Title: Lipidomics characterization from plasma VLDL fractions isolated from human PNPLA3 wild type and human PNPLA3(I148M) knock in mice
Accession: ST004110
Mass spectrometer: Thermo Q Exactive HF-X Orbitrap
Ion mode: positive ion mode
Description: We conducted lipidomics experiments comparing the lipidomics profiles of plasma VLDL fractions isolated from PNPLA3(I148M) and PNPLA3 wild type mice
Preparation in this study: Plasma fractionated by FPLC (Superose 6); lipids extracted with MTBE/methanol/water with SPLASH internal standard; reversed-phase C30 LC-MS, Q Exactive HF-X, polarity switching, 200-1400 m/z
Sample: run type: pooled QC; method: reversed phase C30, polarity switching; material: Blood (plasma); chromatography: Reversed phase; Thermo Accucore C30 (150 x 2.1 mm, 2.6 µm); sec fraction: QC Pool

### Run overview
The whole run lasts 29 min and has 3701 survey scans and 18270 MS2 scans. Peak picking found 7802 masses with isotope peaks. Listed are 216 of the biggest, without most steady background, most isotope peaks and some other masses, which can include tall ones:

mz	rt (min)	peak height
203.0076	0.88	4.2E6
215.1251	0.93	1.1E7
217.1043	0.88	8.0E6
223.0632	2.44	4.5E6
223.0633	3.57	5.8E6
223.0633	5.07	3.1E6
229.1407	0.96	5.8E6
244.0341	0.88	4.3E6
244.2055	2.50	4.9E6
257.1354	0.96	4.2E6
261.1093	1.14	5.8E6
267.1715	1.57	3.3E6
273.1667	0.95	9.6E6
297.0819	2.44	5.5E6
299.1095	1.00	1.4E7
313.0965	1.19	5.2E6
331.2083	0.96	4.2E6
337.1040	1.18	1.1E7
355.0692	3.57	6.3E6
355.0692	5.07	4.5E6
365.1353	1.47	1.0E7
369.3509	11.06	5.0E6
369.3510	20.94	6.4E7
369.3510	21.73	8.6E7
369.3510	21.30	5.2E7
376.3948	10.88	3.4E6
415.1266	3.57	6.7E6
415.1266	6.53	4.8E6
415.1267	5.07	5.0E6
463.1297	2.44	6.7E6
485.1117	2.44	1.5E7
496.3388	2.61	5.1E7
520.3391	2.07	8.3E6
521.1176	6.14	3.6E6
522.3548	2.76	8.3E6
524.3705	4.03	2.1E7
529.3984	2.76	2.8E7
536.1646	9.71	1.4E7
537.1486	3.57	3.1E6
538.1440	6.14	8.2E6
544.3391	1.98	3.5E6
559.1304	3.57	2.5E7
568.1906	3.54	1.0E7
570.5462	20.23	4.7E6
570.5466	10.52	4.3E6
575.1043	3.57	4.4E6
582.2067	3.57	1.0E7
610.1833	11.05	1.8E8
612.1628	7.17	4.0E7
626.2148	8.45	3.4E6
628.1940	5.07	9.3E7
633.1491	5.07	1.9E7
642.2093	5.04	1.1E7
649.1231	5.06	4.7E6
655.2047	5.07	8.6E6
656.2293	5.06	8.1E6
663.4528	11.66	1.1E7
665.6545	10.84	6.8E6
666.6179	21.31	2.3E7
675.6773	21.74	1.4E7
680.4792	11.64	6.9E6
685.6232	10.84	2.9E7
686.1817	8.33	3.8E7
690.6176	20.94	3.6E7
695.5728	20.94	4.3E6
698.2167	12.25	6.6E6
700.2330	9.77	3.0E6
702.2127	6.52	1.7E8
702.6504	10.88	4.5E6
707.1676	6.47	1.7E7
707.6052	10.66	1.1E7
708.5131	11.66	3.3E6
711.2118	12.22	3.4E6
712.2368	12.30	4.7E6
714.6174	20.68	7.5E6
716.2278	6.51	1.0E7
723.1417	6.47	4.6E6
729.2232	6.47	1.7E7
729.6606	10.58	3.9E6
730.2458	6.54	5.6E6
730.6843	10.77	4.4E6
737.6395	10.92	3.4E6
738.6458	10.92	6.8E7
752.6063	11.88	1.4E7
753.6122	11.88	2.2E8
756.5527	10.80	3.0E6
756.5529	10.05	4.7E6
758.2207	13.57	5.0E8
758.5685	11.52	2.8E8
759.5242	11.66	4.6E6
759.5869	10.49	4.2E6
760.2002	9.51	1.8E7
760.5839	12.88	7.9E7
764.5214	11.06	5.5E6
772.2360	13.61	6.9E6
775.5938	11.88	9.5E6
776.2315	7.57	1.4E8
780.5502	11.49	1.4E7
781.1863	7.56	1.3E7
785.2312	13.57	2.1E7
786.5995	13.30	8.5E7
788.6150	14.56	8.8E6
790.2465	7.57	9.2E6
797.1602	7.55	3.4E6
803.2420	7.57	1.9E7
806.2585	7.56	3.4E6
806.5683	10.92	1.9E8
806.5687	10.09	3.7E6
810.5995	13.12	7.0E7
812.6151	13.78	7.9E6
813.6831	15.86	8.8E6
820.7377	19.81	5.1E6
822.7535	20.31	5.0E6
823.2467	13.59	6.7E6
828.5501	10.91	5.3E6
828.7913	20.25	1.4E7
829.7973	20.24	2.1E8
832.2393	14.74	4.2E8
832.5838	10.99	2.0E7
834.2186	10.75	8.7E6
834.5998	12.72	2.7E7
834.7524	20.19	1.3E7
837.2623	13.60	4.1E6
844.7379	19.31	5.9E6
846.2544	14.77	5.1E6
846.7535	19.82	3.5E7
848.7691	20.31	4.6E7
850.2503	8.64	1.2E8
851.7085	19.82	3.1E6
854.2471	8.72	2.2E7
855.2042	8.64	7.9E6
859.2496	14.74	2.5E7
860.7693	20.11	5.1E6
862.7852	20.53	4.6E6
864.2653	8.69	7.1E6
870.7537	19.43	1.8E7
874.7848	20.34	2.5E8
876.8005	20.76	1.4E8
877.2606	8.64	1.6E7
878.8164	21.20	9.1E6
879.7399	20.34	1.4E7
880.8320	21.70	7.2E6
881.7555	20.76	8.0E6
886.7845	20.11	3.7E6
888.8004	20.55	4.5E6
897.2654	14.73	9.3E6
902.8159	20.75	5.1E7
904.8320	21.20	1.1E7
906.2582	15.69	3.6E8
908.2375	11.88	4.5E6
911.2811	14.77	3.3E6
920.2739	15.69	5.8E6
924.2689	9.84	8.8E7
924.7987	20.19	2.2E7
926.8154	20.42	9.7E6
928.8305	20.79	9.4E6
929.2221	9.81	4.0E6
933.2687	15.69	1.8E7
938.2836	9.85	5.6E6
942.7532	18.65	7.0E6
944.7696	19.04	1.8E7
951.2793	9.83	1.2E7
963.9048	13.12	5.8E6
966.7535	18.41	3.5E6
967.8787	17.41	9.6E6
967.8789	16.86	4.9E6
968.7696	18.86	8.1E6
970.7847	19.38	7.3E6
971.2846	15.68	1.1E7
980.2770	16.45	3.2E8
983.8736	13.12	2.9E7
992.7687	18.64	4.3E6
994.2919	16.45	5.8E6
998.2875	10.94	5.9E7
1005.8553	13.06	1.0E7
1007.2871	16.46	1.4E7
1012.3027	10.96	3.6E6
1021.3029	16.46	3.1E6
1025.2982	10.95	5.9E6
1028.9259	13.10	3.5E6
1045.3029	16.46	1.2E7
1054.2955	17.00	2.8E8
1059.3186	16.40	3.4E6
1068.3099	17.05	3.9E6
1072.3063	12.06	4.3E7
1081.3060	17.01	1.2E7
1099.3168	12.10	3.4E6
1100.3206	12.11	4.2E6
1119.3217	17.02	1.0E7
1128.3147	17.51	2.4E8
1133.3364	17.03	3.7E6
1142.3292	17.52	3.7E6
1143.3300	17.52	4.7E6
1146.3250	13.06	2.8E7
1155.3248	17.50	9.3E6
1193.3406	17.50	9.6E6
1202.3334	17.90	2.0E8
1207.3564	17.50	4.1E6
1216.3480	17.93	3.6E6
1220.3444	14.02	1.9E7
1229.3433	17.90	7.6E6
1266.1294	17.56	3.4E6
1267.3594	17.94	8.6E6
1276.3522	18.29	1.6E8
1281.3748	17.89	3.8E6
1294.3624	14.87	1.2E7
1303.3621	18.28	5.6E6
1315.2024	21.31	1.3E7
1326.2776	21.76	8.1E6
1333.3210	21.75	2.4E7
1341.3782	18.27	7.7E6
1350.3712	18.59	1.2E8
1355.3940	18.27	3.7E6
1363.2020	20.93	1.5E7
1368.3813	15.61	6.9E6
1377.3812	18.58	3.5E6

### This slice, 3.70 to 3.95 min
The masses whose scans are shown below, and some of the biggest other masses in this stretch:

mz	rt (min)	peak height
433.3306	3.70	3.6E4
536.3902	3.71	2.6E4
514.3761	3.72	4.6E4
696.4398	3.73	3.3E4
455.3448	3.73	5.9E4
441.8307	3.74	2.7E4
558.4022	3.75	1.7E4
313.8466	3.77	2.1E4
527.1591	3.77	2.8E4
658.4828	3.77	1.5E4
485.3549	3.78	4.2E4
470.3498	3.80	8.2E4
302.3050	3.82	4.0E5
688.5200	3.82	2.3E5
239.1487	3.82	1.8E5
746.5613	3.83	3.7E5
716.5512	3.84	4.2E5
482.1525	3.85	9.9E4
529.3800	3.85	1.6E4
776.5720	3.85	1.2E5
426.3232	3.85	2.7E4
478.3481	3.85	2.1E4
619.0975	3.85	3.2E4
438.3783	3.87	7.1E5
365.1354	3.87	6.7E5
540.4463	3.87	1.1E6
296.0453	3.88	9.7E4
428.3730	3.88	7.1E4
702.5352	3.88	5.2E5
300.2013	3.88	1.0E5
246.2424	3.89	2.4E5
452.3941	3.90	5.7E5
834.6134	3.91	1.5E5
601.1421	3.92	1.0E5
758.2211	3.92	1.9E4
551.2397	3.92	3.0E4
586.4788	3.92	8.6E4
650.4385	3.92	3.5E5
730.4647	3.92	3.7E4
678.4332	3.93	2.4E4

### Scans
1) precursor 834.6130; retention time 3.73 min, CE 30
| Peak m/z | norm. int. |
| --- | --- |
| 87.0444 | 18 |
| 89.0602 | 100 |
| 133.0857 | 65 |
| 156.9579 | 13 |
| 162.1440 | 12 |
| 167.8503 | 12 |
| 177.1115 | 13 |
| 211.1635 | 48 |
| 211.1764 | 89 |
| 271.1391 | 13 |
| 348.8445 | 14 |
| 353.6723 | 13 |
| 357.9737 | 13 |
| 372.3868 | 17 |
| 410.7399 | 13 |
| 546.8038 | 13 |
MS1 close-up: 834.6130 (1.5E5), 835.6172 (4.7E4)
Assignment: Low-mass fragments fit 133.0857 C6H13O3+, 89.0602 C4H9O2+, 87.0444 C4H7O2+.

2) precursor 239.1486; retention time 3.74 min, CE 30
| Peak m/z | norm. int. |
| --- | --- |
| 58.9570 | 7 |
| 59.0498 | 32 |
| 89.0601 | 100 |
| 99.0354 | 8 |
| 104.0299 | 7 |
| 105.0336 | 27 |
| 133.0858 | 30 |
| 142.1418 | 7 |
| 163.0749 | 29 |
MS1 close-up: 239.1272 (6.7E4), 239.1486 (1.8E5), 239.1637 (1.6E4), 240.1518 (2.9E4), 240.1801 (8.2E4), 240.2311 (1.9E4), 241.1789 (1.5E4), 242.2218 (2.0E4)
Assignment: [M+H]+ of C10H22O6; a weak lead is pentaethylene glycol, OCCOCCOCCOCCOCCO or something close to it.
Chance of each structure for C10H22O6 [M+H]+: pentaethylene glycol, OCCOCCOCCOCCOCCO, p=0.26; something else, p=0.74

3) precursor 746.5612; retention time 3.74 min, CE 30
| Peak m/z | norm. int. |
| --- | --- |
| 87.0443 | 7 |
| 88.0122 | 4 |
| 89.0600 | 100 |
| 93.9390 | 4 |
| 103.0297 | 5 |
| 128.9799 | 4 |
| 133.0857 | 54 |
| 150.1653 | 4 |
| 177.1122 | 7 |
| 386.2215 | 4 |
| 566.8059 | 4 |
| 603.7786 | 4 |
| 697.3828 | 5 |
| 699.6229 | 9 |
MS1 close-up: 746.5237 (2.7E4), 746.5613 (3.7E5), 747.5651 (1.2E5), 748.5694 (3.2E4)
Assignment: [M+NH4]+ of C37H76O13; a weak lead is CCCCCCCCCCCCCOCCOCCOCCOCCOCCOCCOCCOCCOCCOCCOCCOCCO or something close to it.
Chance of each structure for C37H76O13 [M+NH4]+: CCCCCCCCCCCCCOCCOCCOCCOCCOCCOCCOCCOCCOCCOCCOCCOCCO, p=0.40; CC(C)CCCCCCCCCCOCCOCCOCCOCCOCCOCCOCCOCCOCCOCCOCCOCCO, p=0.04; something else, p=0.56

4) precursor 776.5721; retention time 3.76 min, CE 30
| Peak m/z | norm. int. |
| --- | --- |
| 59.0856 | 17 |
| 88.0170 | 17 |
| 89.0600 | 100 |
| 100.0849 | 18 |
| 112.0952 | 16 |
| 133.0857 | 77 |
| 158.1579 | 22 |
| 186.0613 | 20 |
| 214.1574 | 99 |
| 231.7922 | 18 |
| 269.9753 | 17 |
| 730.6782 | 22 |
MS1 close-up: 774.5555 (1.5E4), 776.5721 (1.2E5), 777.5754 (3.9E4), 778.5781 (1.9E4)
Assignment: Low-mass fragments fit 133.0857 C6H13O3+, 89.0600 C4H9O2+, 59.0856 C4H11+.

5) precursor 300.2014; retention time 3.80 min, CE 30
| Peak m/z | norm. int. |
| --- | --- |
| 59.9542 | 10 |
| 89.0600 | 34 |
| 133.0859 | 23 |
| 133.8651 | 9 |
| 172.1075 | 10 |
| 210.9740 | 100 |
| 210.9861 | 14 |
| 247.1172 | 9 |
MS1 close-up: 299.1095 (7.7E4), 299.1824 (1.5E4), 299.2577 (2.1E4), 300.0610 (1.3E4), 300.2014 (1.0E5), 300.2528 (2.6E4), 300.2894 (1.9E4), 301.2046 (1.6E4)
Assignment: Ion formula C12H30NO7+; adduct and structure open. Another ion of the same compound would help confirm this. Some main peaks are unassigned, so the spectrum may be mixed.

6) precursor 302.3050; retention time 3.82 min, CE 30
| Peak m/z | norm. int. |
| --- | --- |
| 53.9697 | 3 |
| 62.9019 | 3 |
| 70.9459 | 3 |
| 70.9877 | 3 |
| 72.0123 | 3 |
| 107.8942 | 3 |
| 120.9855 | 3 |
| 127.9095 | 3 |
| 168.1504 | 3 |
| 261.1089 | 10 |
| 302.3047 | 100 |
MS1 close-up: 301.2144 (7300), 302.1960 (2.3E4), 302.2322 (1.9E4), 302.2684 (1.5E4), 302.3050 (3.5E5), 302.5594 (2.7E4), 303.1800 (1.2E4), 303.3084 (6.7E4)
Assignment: Best ion formula, uncertain: C18H40NO2+.

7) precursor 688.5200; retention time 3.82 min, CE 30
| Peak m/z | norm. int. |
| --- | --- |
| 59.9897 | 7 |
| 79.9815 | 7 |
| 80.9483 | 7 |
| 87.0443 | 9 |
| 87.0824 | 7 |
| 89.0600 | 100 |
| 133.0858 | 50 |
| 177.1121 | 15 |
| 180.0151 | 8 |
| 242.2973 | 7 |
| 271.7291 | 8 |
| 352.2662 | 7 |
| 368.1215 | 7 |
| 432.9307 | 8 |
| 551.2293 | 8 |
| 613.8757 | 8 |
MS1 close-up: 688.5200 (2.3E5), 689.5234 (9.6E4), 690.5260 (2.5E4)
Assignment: Low-mass fragments fit 133.0858 C6H13O3+, 89.0600 C4H9O2+, 87.0443 C4H7O2+.

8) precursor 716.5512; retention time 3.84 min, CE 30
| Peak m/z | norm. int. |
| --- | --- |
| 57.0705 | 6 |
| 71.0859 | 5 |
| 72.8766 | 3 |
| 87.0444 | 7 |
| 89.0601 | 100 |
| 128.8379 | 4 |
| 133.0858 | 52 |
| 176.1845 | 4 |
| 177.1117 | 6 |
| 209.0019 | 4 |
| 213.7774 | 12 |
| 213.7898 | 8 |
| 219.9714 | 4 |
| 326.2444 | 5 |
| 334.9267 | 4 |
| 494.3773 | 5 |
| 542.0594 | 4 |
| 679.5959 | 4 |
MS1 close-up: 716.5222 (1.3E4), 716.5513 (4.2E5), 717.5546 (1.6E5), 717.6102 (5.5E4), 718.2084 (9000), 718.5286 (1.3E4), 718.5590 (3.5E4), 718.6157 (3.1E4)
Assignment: [M+NH4]+ of C36H74O12; a weak lead is CCCCCCCCCCCCCCOCCOCCOCCOCCOCCOCCOCCOCCOCCOCCOCCO or something close to it.
Chance of each structure for C36H74O12 [M+NH4]+: CCCCCCCCCCCCCCOCCOCCOCCOCCOCCOCCOCCOCCOCCOCCOCCO, p=0.35; something else, p=0.65

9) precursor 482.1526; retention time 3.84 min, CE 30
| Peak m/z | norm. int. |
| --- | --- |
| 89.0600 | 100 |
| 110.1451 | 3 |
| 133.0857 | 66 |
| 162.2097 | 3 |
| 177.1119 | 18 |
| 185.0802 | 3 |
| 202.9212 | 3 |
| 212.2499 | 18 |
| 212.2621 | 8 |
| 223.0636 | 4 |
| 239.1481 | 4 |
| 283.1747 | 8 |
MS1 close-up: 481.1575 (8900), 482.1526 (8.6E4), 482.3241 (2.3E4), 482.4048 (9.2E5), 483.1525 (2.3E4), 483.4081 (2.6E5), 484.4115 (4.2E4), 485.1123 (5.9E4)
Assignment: Low-mass fragments fit 133.0857 C6H13O3+, 89.0600 C4H9O2+. The spectrum may be mixed.

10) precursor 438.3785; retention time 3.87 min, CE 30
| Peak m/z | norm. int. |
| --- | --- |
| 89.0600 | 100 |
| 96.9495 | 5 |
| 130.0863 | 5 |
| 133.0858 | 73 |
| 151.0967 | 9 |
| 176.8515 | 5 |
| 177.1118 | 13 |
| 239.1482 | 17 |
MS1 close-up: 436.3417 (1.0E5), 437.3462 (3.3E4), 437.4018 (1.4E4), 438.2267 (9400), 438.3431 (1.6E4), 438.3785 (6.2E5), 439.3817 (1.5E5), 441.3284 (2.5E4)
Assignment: C23H52NO6+; most likely C23H48O6 as [M+NH4]+. No structure assigned.
Chance of each structure for C23H48O6 [M+NH4]+: 2-[2-[2-[2-(2-tridecoxyethoxy)ethoxy]ethoxy]ethoxy]ethanol, CCCCCCCCCCCCCOCCOCCOCCOCCOCCO, p=0.13; CCCCCCCCCCCC(C)OCCOCCOCCOCCOCCO (in silico), p=0.08; CCCCCCCC(CCCCC)OCCOCCOCCOCCOCCO, p=0.03; something else, p=0.76

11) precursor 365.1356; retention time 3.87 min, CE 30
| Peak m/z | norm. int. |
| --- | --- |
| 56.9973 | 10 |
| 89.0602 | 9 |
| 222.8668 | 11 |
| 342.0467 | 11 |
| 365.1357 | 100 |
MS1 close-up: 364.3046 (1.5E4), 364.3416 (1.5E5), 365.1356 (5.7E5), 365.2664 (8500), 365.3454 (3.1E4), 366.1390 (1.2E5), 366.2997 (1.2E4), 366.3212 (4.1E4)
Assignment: Ion formula C20H22NaO5+; adduct and structure open. Another ion of the same compound would help confirm this.

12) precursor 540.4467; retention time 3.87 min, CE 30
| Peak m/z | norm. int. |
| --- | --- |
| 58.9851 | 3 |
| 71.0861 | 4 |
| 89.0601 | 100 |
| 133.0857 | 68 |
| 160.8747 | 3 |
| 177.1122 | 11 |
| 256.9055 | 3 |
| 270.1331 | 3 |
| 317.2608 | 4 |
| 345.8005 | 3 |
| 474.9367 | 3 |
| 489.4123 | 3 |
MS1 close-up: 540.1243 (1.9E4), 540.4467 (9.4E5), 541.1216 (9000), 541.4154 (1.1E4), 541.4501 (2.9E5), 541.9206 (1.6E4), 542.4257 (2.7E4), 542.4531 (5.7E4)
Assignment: [M+NH4]+ of C28H58O8; a weak lead is CCCCCCCCCCCCCCOCCOCCOCCOCCOCCOCCOCCO or something close to it. Class: Organooxygen compounds.
Chance of each structure for C28H58O8 [M+NH4]+: CCCCCCCCCCCCCCOCCOCCOCCOCCOCCOCCOCCO, p=0.35; something else, p=0.65

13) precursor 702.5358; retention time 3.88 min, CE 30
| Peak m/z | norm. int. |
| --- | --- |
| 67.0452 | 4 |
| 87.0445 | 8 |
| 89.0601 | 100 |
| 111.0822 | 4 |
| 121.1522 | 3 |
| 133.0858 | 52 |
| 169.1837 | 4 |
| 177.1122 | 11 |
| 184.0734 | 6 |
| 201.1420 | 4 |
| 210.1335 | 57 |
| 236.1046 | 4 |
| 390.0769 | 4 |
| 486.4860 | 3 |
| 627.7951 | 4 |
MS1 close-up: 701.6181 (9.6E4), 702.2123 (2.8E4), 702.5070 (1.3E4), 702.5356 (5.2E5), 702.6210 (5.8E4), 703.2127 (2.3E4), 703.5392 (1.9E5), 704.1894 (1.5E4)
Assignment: Best ion formula, uncertain: C35H76NO12+.

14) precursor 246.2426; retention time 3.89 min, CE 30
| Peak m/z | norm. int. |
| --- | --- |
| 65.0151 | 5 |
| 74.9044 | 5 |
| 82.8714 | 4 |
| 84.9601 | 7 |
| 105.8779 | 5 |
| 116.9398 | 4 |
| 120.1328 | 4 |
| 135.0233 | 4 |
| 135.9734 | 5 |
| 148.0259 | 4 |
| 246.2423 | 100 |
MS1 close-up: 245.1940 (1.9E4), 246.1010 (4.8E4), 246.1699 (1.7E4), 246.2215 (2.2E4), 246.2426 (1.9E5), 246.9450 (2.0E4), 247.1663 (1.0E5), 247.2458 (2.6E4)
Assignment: Best ion formula, uncertain: C14H32NO2+.

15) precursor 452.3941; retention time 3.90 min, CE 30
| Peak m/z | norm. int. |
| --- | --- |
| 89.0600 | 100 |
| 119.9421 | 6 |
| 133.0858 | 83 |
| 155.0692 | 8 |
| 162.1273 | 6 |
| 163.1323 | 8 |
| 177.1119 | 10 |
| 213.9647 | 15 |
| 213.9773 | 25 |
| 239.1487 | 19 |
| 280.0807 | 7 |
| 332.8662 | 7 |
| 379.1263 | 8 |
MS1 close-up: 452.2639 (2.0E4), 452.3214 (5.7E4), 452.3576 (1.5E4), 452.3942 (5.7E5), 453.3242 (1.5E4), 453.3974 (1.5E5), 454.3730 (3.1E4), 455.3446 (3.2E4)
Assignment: [M+NH4]+ of C24H50O6; a weak lead is CCCCCCCCCCCCCCOCCOCCOCCOCCOCCO or something close to it.
Chance of each structure for C24H50O6 [M+NH4]+: CCCCCCCCCCCCCCOCCOCCOCCOCCOCCO, p=0.32; something else, p=0.68

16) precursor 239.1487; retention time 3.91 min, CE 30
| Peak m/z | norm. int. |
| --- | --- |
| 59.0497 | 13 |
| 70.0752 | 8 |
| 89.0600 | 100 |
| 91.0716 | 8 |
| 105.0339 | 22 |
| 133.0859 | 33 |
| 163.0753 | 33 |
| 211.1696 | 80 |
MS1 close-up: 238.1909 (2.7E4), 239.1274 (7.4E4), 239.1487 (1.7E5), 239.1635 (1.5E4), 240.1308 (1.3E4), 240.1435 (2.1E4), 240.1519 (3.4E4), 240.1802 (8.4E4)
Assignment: C10H23O6+; most likely C10H22O6 as [M+H]+. No structure assigned.

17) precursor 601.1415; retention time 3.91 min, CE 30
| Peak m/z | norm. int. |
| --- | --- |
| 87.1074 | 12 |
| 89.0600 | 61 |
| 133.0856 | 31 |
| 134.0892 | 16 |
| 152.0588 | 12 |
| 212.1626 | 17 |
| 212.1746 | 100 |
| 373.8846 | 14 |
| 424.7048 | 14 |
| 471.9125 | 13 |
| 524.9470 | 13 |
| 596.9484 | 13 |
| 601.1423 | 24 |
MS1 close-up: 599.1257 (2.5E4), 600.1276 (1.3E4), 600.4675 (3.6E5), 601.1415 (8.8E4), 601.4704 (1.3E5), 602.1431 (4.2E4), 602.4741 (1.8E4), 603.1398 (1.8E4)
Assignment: Low-mass fragments fit 133.0856 C6H13O3+, 89.0600 C4H9O2+. The spectrum may be mixed.

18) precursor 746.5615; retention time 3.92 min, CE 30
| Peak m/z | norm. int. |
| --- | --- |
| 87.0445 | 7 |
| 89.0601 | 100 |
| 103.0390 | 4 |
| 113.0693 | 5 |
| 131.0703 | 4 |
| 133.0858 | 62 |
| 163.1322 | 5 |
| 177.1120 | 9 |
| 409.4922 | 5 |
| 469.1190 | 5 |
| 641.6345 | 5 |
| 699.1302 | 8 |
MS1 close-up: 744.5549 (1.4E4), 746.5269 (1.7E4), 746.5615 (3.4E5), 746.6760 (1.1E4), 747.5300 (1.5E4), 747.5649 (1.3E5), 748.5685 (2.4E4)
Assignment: [M+NH4]+ of C37H76O13; a weak lead is CCCCCCCCCCCCCOCCOCCOCCOCCOCCOCCOCCOCCOCCOCCOCCOCCO or something close to it.
Chance of each structure for C37H76O13 [M+NH4]+: CCCCCCCCCCCCCOCCOCCOCCOCCOCCOCCOCCOCCOCCOCCOCCOCCO, p=0.40; CC(C)CCCCCCCCCCOCCOCCOCCOCCOCCOCCOCCOCCOCCOCCOCCOCCO, p=0.04; something else, p=0.56

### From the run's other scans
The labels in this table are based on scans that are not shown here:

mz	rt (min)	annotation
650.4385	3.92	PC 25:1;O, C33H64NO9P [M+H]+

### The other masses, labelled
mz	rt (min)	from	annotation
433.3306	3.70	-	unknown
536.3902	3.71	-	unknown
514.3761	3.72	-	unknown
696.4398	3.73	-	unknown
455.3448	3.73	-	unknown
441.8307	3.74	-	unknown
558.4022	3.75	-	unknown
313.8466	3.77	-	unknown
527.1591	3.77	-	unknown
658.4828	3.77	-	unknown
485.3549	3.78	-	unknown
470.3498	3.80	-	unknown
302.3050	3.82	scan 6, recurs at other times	tentatively C18H40NO2+ (perhaps background, or a peak's tail)
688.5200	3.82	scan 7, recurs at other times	unknown (perhaps background, or a peak's tail)
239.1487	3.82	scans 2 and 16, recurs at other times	tentatively pentaethylene glycol or an isomer, C10H22O6 [M+H]+, usually a lab contaminant (perhaps background, or a peak's tail)
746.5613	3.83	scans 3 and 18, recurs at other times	tentatively CCCCCCCCCCCCCOCCOCCOCCOCCOCCOCCOCCOCCOCCOCCOCCOCCO or an isomer, C37H76O13 [M+NH4]+, usually a lab contaminant (perhaps background, or a peak's tail)
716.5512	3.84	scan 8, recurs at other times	tentatively CCCCCCCCCCCCCCOCCOCCOCCOCCOCCOCCOCCOCCOCCOCCOCCO or an isomer, C36H74O12 [M+NH4]+, usually a lab contaminant (perhaps background, or a peak's tail)
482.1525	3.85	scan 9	unknown
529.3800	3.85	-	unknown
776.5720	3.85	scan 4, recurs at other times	unknown (perhaps background, or a peak's tail)
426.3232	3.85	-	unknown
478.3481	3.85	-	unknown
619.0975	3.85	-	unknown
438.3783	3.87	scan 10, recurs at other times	probably C23H48O6 [M+NH4]+ (perhaps background, or a peak's tail)
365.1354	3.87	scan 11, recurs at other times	probably C20H22NaO5+ (perhaps background, or a peak's tail)
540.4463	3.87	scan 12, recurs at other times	tentatively CCCCCCCCCCCCCCOCCOCCOCCOCCOCCOCCOCCO or an isomer, C28H58O8 [M+NH4]+, usually a lab contaminant (perhaps background, or a peak's tail)
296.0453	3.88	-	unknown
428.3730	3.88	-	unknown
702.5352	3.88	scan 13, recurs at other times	tentatively C35H76NO12+ (perhaps background, or a peak's tail)
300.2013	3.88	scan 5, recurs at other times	probably C12H30NO7+ (the spectrum may be mixed) (perhaps background, or a peak's tail)
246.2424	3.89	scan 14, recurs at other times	tentatively C14H32NO2+ (perhaps background, or a peak's tail)
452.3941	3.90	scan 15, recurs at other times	tentatively CCCCCCCCCCCCCCOCCOCCOCCOCCOCCO or an isomer, C24H50O6 [M+NH4]+, usually a lab contaminant (perhaps background, or a peak's tail)
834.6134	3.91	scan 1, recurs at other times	unknown (perhaps background, or a peak's tail)
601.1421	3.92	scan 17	unknown
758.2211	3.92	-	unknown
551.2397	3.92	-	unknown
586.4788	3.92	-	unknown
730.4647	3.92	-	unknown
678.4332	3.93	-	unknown